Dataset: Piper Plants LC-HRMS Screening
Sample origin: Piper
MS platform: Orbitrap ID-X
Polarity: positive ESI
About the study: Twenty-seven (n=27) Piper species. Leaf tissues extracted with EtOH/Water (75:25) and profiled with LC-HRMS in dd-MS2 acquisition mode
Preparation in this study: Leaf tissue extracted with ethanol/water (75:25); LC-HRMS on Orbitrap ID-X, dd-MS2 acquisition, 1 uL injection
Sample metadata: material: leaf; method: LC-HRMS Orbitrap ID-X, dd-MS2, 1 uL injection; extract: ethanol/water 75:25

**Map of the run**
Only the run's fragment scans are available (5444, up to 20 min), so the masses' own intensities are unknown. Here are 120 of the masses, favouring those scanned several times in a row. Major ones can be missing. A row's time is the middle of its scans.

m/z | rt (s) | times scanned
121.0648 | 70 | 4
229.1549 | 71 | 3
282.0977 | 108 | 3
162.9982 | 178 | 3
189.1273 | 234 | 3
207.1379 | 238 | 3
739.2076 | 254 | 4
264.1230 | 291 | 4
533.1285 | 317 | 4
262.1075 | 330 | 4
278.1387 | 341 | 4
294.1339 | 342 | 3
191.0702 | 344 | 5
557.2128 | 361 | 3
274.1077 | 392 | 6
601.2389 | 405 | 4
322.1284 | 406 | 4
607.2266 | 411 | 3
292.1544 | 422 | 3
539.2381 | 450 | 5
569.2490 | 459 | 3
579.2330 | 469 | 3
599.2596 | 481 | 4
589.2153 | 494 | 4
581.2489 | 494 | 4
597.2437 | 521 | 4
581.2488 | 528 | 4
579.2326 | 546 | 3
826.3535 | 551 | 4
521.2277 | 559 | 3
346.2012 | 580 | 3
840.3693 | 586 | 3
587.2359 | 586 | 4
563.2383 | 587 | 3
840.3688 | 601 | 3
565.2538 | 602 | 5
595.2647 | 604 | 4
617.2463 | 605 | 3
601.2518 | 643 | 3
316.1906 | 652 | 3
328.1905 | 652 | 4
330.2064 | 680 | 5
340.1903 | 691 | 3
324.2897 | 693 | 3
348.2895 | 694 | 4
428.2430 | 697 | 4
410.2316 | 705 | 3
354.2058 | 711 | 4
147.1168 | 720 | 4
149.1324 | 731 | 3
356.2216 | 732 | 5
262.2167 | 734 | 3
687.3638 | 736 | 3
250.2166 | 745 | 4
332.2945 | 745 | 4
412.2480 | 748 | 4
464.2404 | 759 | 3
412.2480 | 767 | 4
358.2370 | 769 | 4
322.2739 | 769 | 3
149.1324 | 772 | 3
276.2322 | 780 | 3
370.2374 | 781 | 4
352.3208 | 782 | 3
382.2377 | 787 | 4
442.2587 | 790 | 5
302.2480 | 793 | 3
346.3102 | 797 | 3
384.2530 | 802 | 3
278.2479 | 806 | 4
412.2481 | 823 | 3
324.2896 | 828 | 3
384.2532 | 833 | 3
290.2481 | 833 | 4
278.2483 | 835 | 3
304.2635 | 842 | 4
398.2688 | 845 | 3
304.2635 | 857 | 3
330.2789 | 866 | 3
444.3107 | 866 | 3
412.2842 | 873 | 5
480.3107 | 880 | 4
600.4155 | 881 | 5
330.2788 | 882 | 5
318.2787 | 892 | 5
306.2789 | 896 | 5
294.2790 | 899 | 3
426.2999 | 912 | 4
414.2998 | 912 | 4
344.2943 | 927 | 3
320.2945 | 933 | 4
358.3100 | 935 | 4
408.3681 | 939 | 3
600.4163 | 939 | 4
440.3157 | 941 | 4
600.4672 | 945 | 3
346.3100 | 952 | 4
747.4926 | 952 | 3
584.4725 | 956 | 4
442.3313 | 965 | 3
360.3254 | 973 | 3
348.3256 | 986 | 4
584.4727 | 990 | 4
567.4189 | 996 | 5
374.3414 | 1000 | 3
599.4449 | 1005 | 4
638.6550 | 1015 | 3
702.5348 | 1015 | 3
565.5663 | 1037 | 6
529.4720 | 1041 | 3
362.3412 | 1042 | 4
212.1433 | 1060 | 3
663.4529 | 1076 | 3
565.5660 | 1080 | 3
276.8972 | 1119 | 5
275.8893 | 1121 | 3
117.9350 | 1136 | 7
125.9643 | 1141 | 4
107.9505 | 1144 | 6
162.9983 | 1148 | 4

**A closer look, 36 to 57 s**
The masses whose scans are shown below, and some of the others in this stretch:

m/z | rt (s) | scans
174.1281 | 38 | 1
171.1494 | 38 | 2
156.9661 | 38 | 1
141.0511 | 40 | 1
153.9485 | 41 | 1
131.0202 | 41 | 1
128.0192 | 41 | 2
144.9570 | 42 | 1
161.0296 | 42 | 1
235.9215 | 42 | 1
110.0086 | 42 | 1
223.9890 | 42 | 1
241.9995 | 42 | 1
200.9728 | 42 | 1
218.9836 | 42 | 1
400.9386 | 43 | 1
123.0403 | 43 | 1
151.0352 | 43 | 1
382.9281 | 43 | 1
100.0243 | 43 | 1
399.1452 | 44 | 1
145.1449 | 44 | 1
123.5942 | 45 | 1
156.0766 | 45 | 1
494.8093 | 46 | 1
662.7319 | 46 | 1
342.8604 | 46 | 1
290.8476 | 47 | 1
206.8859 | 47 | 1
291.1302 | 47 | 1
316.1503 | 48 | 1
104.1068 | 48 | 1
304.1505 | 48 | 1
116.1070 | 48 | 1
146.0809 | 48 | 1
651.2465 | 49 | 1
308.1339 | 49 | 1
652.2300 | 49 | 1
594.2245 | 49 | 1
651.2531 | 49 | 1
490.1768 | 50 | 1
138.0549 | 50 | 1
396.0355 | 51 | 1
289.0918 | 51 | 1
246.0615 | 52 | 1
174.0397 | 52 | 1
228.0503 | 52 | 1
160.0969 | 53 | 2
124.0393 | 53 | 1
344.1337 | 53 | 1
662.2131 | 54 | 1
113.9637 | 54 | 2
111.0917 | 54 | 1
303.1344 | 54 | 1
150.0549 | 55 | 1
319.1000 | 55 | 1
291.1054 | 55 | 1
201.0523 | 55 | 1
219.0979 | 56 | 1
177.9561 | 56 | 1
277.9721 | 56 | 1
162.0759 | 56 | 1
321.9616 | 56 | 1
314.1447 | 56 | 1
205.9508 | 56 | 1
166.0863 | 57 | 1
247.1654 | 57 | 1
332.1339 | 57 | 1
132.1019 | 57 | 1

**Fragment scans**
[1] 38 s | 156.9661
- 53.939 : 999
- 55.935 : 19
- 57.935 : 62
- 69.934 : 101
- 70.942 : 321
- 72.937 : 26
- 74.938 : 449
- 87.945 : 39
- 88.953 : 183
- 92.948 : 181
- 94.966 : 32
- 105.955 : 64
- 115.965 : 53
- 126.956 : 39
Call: Reads as inorganic or metal-containing ion.

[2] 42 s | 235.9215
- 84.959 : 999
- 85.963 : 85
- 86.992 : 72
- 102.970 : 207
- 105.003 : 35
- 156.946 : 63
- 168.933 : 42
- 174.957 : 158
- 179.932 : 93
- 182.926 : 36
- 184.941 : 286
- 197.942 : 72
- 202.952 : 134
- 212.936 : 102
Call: Reads as inorganic or metal-containing ion.

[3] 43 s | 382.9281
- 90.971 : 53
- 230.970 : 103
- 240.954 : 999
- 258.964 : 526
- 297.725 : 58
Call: Reads as inorganic or metal-containing ion.

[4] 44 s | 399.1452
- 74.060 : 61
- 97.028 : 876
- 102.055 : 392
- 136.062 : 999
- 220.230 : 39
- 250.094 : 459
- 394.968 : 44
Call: [M+H]+, C15H22N6O5S, C[S+](CCC(N)C(=O)[O-])CC1OC(n2cnc3c(N)ncnc32)C(O)C1O, S-adenosyl-L-methionine [level 2].
Fragment ions: 250.094 = C10H12N5O3+ (*CC1OC(n2cnc3c(N)ncnc32)C(O)C1O) | 136.062 = C5H6N5+ protonated adenine | 102.055 = C4H8NO2+ | 97.028 = C5H5O2+ | 74.060 = C3H8NO+

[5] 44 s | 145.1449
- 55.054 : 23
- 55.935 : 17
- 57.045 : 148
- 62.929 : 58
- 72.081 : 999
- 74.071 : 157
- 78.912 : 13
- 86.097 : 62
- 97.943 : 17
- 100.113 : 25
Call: C6H17N4+; most likely C6H16N4 as [M+H]+. No structure assigned.
Fragment ions: 86.097 = C5H12N+ (loss of CH5N3) | 72.081 = C4H10N+ (loss of C2H7N3) | 57.045 = C2H5N2+ (loss of C4H12N2)
Chance of each structure for C6H16N4 [M+H]+: N6-Methylagmatine, CNC(=N)NCCCCN 11% | 1-(4-aminobutyl)-1-methylguanidine, CN(CCCCN)C(=N)N (in silico) 4% | other 85%

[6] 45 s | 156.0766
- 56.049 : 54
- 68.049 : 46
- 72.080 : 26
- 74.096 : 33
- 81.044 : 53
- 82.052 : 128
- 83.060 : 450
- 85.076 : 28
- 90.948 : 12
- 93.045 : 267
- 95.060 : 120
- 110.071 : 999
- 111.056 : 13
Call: Level 2: histidine | C6H9N3O2 | [M+H]+ | c1nc[nH]c1CC(N)C(=O)O.
Fragment ions: 111.056 = C5H7N2O+ (loss of CH3NO) | 110.071 = C5H8N3+ histidine immonium | 95.060 = C5H7N2+ (loss of CH3NO2) | 93.045 = C5H5N2+ (loss of CH5NO2) | 83.060 = C4H7N2+ (*Cc1cnc[nH]1) | 81.044 = C4H5N2+ (*Cc1cnc[nH]1) | 68.049 = C4H6N+ (loss of C2H4N2O2) | 56.049 = C3H6N+

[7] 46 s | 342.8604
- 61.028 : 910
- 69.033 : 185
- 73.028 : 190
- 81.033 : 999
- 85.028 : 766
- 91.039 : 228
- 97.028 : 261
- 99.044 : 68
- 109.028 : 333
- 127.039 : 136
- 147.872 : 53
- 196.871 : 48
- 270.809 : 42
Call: By mass alone: 127.039 C6H7O3+, 109.028 C6H5O2+, 99.044 C5H7O2+, 97.028 C5H5O2+, 91.039 C3H7O3+, 85.028 C4H5O2+, 81.033 C5H5O+, 73.028 C3H5O2+, 69.033 C4H5O+, 61.028 C2H5O2+.

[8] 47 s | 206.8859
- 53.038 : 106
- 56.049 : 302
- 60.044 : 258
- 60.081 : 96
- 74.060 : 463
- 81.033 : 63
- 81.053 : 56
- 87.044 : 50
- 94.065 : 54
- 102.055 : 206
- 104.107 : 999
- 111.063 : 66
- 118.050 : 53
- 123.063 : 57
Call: Unknown.

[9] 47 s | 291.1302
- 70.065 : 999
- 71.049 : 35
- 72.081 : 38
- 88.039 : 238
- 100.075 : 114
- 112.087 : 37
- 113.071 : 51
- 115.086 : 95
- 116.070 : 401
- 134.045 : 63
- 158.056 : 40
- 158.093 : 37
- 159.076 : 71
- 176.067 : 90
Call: C10H18N4O6, [M+H]+: Argininosuccinic acid or an isomer (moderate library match). N=C(NCCCC(N)C(=O)O)NC(CC(=O)O)C(=O)O.
Fragment ions: 176.067 = C5H10N3O4+ | 159.076 = C6H11N2O3+ | 158.056 = C5H8N3O3+ | 134.045 = C4H8NO4+ | 116.070 = C5H10NO2+ | 115.086 = C5H11N2O+ | 113.071 = C5H9N2O+ | 112.087 = C5H10N3+ | 88.039 = C3H6NO2+ | 72.081 = C4H10N+ | 70.065 = C4H8N+

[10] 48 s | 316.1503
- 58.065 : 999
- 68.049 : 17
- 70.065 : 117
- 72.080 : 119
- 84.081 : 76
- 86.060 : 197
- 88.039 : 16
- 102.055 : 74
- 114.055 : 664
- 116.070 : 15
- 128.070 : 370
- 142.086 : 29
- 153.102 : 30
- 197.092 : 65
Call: Tentative composition C13H22N3O6+.
Fragment ions: 197.092 = C9H13N2O3+ | 128.070 = C6H10NO2+ | 114.055 = C5H8NO2+ | 102.055 = C4H8NO2+ | 86.060 = C4H8NO+ | 84.081 = C5H10N+ | 72.080 = C4H10N+ | 70.065 = C4H8N+ | 58.065 = C3H8N+

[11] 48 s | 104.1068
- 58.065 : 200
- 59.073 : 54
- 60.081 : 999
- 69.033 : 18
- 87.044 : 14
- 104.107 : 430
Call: Ion formula C5H14NO+; adduct and structure open. May be an in-source fragment.
Fragment ions: 104.107 = C5H14NO+ precursor | 60.081 = C3H10N+ (loss of C2H4O) | 58.065 = C3H8N+ (loss of C2H6O)

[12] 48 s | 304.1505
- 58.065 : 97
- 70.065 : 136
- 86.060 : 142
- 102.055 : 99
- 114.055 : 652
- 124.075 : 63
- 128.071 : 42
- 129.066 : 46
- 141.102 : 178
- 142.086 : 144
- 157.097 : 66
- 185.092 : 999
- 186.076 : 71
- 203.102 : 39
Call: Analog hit: Deoxymugineic acid (DMA) | O=C(O)C(O)CCNC(CCN1CCC1C(=O)O)C(=O)O | [M+H]+ | delta -0.9840 | +HN -O. (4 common, 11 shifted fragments) Ion C12H22N3O6+, neutral C12H21N3O6. Likely change: O replaced by NH (such as acid to amide). The link is tentative.
Fragment ions: 203.102 = C8H15N2O4+ | 186.076 = C8H12NO4+ | 185.092 = C8H13N2O3+ | 157.097 = C7H13N2O2+ | 142.086 = C7H12NO2+ | 141.102 = C7H13N2O+ | 129.066 = C5H9N2O2+ | 128.071 = C6H10NO2+ | 114.055 = C5H8NO2+ | 102.055 = C4H8NO2+ | 86.060 = C4H8NO+ | 70.065 = C4H8N+

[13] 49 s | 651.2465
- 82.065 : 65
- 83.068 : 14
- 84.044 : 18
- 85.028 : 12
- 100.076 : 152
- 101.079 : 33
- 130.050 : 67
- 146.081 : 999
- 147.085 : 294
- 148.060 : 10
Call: By mass alone: 146.081 C6H12NO3+, 130.050 C5H8NO3+, 100.076 C5H10NO+, 82.065 C5H8N+.

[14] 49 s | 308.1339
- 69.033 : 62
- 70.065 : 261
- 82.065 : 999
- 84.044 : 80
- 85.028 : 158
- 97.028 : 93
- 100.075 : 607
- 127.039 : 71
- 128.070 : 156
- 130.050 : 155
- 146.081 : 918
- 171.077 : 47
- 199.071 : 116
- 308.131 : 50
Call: C12H22NO8+; most likely C12H21NO8 as [M+H]+. No structure assigned.
Fragment ions: 308.131 = C12H22NO8+ precursor | 146.081 = C6H12NO3+ | 130.050 = C5H8NO3+ | 128.070 = C6H10NO2+ | 127.039 = C6H7O3+ | 100.075 = C5H10NO+ | 97.028 = C5H5O2+ | 85.028 = C4H5O2+ | 84.044 = C4H6NO+ | 82.065 = C5H8N+ | 70.065 = C4H8N+ | 69.033 = C4H5O+

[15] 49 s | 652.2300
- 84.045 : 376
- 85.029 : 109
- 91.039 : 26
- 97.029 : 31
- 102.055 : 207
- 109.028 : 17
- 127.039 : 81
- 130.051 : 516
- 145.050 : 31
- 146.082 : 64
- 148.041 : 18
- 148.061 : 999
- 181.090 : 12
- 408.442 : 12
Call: By mass alone: 148.061 C6H6N5+, 102.055 C4H8NO2+, 85.029 C4H5O2+, 84.045 C4H6NO+.

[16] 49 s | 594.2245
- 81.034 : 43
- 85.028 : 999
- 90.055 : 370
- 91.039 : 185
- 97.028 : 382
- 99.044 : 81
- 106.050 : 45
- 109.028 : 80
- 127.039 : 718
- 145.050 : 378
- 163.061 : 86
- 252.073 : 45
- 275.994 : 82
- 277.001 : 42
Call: Ion formula C21H40NO18+; adduct and structure open. Likely class: Organooxygen compounds.
Fragment ions: 163.061 = C6H11O5+ | 145.050 = C6H9O4+ | 127.039 = C6H7O3+ | 109.028 = C6H5O2+ | 99.044 = C5H7O2+ | 97.028 = C5H5O2+ | 91.039 = C3H7O3+ | 85.028 = C4H5O2+ | 81.034 = C5H5O+

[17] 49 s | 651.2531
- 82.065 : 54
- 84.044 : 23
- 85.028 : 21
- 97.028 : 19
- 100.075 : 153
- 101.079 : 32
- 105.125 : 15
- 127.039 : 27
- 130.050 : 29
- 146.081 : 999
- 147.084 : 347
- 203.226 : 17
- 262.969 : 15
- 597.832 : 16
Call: By mass alone: 146.081 C6H12NO3+, 100.075 C5H10NO+, 82.065 C5H8N+.

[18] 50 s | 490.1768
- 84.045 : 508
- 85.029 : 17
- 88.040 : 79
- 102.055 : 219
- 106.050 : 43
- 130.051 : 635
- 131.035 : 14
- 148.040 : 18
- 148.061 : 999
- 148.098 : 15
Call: Likely magnesium adduct ion: MgC17H30N4O11+.

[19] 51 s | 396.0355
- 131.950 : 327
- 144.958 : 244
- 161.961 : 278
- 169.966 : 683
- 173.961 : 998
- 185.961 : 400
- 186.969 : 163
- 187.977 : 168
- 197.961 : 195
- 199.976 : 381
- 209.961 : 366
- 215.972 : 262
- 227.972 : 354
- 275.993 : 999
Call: Reads as inorganic or metal-containing ion.

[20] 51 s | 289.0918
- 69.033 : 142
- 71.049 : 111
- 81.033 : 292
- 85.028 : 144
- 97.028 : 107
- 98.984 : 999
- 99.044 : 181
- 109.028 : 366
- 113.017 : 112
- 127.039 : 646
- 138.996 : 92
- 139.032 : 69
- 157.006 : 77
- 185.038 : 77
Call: Tentative composition C12H17O8+.
Fragment ions: 127.039 = C6H7O3+ | 109.028 = C6H5O2+ | 99.044 = C5H7O2+ | 97.028 = C5H5O2+ | 85.028 = C4H5O2+ | 81.033 = C5H5O+ | 71.049 = C4H7O+ | 69.033 = C4H5O+

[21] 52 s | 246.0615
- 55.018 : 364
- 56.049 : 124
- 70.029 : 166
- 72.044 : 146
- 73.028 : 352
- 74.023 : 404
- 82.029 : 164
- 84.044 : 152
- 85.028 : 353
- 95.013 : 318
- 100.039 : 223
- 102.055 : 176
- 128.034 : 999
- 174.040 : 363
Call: Ion formula C9H12NO7+; adduct and structure open.
Fragment ions: 174.040 = C6H8NO5+ (loss of C3H4O2) | 128.034 = C5H6NO3+ | 102.055 = C4H8NO2+ | 100.039 = C4H6NO2+ | 95.013 = C5H3O2+ | 85.028 = C4H5O2+ | 84.044 = C4H6NO+ | 82.029 = C4H4NO+ | 74.023 = C2H4NO2+ | 73.028 = C3H5O2+ | 72.044 = C3H6NO+ | 70.029 = C3H4NO+ | 56.049 = C3H6N+ | 55.018 = C3H3O+

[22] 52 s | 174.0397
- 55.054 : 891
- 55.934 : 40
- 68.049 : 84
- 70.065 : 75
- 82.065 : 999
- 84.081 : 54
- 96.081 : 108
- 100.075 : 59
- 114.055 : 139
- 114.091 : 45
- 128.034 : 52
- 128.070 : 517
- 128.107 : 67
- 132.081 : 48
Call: Tentative composition C6H8NO5+.
Fragment ions: 128.034 = C5H6NO3+ (loss of CH2O2) | 68.049 = C4H6N+ | 55.054 = C4H7+
Chance of each structure for C6H9NO6 [M+H-H2O]+: 2-amino-3-(2-carboxyacetyl)oxypropanoic acid, NC(COC(=O)CC(=O)O)C(=O)O 15% | O=C(O)CC(=O)NC(CO)C(=O)O (in silico) 7% | other 78%

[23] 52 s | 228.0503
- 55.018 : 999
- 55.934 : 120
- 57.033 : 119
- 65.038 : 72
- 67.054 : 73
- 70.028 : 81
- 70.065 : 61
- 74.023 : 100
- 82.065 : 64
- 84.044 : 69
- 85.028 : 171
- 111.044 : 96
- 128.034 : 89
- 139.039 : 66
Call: Tentative composition C9H10NO6+.
Fragment ions: 139.039 = C7H7O3+ (loss of C2H3NO3) | 128.034 = C5H6NO3+ | 111.044 = C6H7O2+ | 85.028 = C4H5O2+ | 84.044 = C4H6NO+ | 82.065 = C5H8N+ | 74.023 = C2H4NO2+ | 70.028 = C3H4NO+ | 67.054 = C5H7+ | 65.038 = C5H5+ | 57.033 = C3H5O+ | 55.018 = C3H3O+

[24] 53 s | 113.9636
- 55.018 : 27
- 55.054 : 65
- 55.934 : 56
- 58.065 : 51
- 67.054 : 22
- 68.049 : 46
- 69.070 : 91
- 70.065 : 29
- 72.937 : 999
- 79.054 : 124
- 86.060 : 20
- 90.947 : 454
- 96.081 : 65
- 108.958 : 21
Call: Likely iron adduct ion: FeC2H4NO+.

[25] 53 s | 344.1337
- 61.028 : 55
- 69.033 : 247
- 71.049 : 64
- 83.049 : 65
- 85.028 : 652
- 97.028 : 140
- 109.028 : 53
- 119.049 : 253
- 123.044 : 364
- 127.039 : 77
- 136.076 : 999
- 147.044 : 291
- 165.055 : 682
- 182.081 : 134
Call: Ion formula C15H22NO8+; adduct and structure open.
Fragment ions: 182.081 = C9H12NO3+ | 165.055 = C9H9O3+ | 147.044 = C9H7O2+ | 136.076 = C8H10NO+ | 127.039 = C6H7O3+ | 123.044 = C7H7O2+ | 119.049 = C8H7O+ | 109.028 = C6H5O2+ | 97.028 = C5H5O2+ | 85.028 = C4H5O2+ | 83.049 = C5H7O+ | 71.049 = C4H7O+ | 69.033 = C4H5O+ | 61.028 = C2H5O2+

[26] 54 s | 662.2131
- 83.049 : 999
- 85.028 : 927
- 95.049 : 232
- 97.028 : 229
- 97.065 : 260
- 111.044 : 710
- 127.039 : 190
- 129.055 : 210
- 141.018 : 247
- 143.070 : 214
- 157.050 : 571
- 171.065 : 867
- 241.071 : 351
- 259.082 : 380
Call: C24H40NO20+; most likely C24H36O20 as [M+NH4]+. No structure assigned.
Fragment ions: 259.082 = C11H15O7+ | 171.065 = C8H11O4+ | 157.050 = C7H9O4+ | 143.070 = C7H11O3+ | 141.018 = C6H5O4+ | 129.055 = C6H9O3+ | 127.039 = C6H7O3+ | 111.044 = C6H7O2+ | 97.065 = C6H9O+ | 97.028 = C5H5O2+ | 95.049 = C6H7O+ | 85.028 = C4H5O2+ | 83.049 = C5H7O+

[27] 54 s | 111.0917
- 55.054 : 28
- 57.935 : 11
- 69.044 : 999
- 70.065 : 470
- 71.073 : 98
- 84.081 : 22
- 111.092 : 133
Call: Ion formula C6H11N2+; adduct and structure open.
Fragment ions: 111.092 = C6H11N2+ precursor | 70.065 = C4H8N+ (loss of C2H3N) | 69.044 = C3H5N2+ (loss of C3H6)

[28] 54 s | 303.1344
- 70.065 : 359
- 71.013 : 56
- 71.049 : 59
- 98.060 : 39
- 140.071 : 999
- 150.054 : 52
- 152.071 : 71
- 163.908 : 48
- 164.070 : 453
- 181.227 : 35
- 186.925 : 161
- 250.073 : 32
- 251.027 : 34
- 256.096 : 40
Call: C16H19N2O4+; most likely C16H18N2O4 as [M+H]+. No structure assigned.
Fragment ions: 164.070 = C9H10NO2+ | 152.071 = C8H10NO2+ | 150.054 = C8H8NO2+ | 140.071 = C7H10NO2+ | 71.049 = C4H7O+ | 71.013 = C3H3O2+ | 70.065 = C4H8N+
Chance of each structure for C16H18N2O4 [M+H]+: Cc1ncc(CO)c(C2NCCc3cc(O)c(O)cc32)c1O 41% | Cc1cc(O)c(C2NCCc3cc(O)c(O)cc32)c(=O)n1C (in silico) 4% | other 55%

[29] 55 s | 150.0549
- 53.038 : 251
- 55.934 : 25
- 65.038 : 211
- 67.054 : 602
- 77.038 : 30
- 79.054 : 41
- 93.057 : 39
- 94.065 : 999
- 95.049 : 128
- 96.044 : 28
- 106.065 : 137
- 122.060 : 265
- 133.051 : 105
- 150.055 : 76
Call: Neutral formula C8H9NO3 ([M+H-H2O]+); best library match Pyridoxal, SMILES c1(C=O)c(CO)cnc(C)c1O.
Fragment ions: 150.055 = C8H8NO2+ precursor | 122.060 = C7H8NO+ (loss of CO) | 106.065 = C7H8N+ (loss of CO2) | 96.044 = C5H6NO+ (loss of C3H2O) | 95.049 = C6H7O+ (loss of C2HNO) | 94.065 = C6H8N+ (loss of C2O2) | 79.054 = C6H7+ (loss of C2HNO2) | 67.054 = C5H7+ (loss of C3HNO2) | 65.038 = C5H5+ (loss of C3H3NO2) | 53.038 = C4H5+ (loss of C4H3NO2)

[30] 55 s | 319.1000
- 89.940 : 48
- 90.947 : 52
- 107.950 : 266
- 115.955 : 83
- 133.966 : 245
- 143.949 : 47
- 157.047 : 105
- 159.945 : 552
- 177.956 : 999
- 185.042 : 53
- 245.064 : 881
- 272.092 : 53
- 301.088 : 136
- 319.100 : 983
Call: Ion formula C11H20NaO9+; adduct and structure open. This ion alone may not settle the call.

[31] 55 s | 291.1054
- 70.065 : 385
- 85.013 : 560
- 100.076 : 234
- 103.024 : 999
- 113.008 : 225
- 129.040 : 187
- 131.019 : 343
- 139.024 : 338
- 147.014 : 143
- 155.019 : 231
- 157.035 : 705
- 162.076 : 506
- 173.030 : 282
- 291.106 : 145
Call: By mass alone: 100.076 C5H10NO+, 70.065 C4H8N+.

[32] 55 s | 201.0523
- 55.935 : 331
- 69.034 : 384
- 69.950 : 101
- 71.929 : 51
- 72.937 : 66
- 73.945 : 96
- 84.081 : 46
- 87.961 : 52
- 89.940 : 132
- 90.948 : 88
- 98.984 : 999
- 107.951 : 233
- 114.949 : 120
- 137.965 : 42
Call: C5H14O6P+; most likely C5H13O6P as [M+H]+. No structure assigned. This spectrum alone may not be enough to confirm it.
Fragment ions: 98.984 = H4O4P+ | 69.034 = C4H5O+
Chance of each structure for C5H13O6P [M+H]+: 2,3-dihydroxypropyl ethyl hydrogen phosphate, CCOP(=O)(O)OCC(O)CO 28% | 1,3-dihydroxypropan-2-yl ethyl hydrogen phosphate, CCOP(=O)(O)OC(CO)CO 14% | other 58%

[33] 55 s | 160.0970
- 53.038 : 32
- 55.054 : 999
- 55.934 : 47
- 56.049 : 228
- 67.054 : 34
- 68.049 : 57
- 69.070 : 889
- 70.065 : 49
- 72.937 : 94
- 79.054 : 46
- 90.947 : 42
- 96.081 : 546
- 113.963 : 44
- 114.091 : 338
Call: C7H14NO3+; most likely C7H13NO3 as [M+H]+. No structure assigned.
Fragment ions: 114.091 = C6H12NO+ (loss of CH2O2) | 96.081 = C6H10N+ (loss of CH2O2 + H2O) | 79.054 = C6H7+ | 70.065 = C4H8N+ (loss of C3H6O3) | 69.070 = C5H9+ (loss of C2H5NO3) | 68.049 = C4H6N+ (loss of C3H8O3) | 56.049 = C3H6N+ | 55.054 = C4H7+
Chance of each structure for C7H13NO3 [M+H]+: 5-hydroxy-6-methylpiperidine-2-carboxylic acid, CC1NC(C(=O)O)CCC1O 6% | 3-hydroxy-6-methylpiperidine-2-carboxylic acid, CC1CCC(O)C(C(=O)O)N1 4% | 7-hydroxyazepane-2-carboxylic acid, O=C(O)C1CCCCC(O)N1 3% | other 87%

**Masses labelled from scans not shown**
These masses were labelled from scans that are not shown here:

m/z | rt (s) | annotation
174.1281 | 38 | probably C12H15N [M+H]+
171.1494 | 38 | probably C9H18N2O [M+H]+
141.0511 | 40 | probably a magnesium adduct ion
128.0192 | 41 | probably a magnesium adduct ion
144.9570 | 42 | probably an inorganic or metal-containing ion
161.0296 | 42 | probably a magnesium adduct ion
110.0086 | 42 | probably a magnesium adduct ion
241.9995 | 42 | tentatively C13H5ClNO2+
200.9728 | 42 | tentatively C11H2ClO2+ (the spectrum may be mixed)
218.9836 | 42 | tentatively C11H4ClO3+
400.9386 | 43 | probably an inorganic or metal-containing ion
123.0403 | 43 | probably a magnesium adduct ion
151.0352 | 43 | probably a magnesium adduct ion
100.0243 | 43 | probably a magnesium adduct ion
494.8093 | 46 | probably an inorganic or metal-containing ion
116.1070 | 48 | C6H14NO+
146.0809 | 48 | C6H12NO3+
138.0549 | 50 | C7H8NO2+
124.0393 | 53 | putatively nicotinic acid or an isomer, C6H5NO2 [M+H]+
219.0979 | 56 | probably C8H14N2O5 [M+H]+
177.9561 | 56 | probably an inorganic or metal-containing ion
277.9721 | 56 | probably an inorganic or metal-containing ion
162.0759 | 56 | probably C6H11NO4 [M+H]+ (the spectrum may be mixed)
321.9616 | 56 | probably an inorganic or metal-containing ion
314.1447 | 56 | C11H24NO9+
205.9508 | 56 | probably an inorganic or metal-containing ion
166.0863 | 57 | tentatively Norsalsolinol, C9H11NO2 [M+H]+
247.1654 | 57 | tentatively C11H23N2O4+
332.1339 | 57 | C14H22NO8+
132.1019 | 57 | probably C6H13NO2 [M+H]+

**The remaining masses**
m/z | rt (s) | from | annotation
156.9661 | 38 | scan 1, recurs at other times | probably an inorganic or metal-containing ion (perhaps background, or a peak's tail)
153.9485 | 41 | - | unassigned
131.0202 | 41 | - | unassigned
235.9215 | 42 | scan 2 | probably an inorganic or metal-containing ion
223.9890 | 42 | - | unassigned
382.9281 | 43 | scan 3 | probably an inorganic or metal-containing ion
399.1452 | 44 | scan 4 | putatively S-adenosyl-L-methionine, C15H22N6O5S [M+H]+
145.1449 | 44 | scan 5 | probably C6H16N4 [M+H]+
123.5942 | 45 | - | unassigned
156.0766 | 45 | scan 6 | putatively histidine, C6H9N3O2 [M+H]+
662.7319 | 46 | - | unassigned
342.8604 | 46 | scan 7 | unassigned
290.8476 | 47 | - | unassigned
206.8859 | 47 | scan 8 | unassigned
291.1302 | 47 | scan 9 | tentatively Argininosuccinic acid or an isomer, C10H18N4O6 [M+H]+
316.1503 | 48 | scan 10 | tentatively C13H22N3O6+
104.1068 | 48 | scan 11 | C5H14NO+
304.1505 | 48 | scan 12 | probably C12H21N3O6 [M+H]+
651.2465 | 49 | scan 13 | unassigned
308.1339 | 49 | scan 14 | probably C12H21NO8 [M+H]+
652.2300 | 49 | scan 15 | unassigned
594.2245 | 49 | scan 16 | C21H40NO18+
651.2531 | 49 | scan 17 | unassigned
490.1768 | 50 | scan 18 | probably a magnesium adduct ion
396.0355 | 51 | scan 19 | probably an inorganic or metal-containing ion
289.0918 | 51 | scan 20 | tentatively C12H17O8+
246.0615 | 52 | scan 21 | C9H12NO7+
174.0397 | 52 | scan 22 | tentatively C6H8NO5+
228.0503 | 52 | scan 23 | tentatively C9H10NO6+
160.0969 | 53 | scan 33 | probably C7H13NO3 [M+H]+
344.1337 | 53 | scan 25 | C15H22NO8+
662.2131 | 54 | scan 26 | probably C24H36O20 [M+NH4]+
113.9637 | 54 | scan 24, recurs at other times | probably an iron adduct ion (perhaps background, or a peak's tail)
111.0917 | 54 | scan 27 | C6H11N2+
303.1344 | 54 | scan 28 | probably C16H18N2O4 [M+H]+
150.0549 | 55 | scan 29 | putatively Pyridoxal, C8H9NO3 [M+H-H2O]+
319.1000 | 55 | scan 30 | probably C11H20NaO9+
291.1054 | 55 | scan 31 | unassigned
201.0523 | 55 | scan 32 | probably C5H13O6P [M+H]+